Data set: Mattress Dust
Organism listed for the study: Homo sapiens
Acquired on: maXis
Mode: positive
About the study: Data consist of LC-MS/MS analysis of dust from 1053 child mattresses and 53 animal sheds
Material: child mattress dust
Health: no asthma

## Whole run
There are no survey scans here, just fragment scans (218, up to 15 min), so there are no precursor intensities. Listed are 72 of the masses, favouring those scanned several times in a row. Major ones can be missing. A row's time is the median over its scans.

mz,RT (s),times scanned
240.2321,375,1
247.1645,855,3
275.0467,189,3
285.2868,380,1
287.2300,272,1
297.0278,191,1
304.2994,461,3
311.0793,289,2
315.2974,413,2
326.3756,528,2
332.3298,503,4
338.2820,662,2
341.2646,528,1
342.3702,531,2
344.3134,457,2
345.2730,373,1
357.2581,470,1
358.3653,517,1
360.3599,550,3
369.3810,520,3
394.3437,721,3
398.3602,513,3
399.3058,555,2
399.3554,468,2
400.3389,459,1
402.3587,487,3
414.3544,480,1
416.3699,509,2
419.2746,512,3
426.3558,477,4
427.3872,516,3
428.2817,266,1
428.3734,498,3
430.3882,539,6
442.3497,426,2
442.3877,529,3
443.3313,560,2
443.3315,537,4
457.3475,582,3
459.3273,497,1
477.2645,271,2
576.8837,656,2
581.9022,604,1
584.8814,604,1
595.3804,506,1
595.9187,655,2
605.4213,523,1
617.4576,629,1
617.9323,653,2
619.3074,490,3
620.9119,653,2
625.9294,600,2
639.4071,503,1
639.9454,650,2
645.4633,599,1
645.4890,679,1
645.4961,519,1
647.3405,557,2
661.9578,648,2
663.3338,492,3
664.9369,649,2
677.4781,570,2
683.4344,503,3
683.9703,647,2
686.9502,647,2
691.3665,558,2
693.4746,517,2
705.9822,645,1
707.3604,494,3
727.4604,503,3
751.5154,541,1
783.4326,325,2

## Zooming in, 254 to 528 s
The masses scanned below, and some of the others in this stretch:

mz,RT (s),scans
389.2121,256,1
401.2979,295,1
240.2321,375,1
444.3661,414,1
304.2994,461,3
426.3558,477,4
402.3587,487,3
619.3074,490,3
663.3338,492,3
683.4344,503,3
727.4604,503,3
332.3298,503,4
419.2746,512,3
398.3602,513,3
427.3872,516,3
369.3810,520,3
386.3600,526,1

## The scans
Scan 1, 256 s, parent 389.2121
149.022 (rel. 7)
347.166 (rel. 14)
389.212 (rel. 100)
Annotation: C17H34NaO8+; most likely C17H34O8 as [M+Na]+. No structure assigned. A better scan would help confirm this. (p = 0.90).
Peak assignments:
389.212 C17H34NaO8+ (precursor)
347.166 C14H28NaO8+ (C3H6 lost)
Ranked candidates for C17H34O8 [M+Na]+:
CC(O)COC(C)COC(C)COC(C)COC(C)COCC(=O)O (in silico), p=8%
CC(CO)OCC(C)OCC(C)OCC(C)OCC(C)OCC(=O)O (in silico), p=6%
something else, p=86%

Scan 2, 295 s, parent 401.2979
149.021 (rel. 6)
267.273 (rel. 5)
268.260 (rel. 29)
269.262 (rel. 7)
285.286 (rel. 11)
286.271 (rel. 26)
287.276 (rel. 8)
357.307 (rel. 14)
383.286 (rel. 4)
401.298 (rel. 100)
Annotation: Neutral losses: H2O to 383.286, CO2 to 357.307. Candidate ion formulas, none certain: C21H41N2O5+, score 0.19.

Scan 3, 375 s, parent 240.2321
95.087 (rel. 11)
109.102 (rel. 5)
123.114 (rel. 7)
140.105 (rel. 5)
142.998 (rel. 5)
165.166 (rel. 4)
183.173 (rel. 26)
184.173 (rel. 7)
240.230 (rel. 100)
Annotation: Tentative composition C15H30NO+. May be an in-source fragment. (p = 0.81).
Peak assignments:
240.230 C15H30NO+ (precursor)
183.173 C12H23O+ (C3H7N lost)
165.166 C12H21+ (C3H9NO lost)
140.105 C8H14NO+
109.102 C8H13+
95.087 C7H11+

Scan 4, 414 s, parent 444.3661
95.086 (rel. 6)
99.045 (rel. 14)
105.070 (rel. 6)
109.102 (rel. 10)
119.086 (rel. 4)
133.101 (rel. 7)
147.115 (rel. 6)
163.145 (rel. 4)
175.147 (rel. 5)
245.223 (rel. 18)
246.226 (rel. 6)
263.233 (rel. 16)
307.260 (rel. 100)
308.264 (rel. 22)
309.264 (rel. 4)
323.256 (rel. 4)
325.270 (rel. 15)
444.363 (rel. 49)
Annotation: Low-mass fragments fit 109.102 C8H13+, 95.086 C7H11+.

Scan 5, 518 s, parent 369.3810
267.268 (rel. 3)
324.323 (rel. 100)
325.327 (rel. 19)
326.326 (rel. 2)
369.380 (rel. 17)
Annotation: [M+H]+ of C23H48N2O; probably Stearamidopropyl dimethylamine, CCCCCCCCCCCCCCCCCC(=O)NCCCN(C)C or a near isomer. (p = 0.80). Class: Fatty Acyls.
Peak assignments:
369.380 C23H49N2O+ (precursor)
324.323 C21H42NO+ (C2H7N lost)

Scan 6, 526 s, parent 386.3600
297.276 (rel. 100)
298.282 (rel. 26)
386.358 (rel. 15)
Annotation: Tentative composition C23H48NO3+. A better scan would help confirm this. (p = 0.83).
Peak assignments:
297.276 C19H37O2+ (C4H11NO lost)

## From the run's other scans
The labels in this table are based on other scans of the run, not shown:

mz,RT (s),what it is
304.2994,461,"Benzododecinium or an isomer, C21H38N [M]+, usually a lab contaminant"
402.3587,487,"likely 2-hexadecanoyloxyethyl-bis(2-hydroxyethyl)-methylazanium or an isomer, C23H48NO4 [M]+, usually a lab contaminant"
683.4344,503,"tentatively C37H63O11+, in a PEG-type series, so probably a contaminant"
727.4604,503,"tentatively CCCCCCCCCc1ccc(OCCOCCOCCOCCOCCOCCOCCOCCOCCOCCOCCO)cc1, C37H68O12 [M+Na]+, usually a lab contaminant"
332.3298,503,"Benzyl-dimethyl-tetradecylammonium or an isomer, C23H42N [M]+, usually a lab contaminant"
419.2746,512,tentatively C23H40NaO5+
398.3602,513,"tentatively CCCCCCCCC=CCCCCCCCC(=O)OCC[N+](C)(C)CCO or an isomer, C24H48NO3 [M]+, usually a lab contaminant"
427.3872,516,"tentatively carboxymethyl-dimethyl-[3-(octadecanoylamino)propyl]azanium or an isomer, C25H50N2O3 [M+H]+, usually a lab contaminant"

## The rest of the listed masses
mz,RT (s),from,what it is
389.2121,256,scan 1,probably C17H34O8 [M+Na]+
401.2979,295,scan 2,unlabelled
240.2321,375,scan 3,tentatively C15H30NO+
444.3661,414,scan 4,unlabelled
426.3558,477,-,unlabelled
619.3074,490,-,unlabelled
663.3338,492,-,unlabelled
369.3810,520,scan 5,"likely Stearamidopropyl dimethylamine or an isomer, C23H48N2O [M+H]+, usually a lab contaminant"
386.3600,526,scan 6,tentatively C23H48NO3+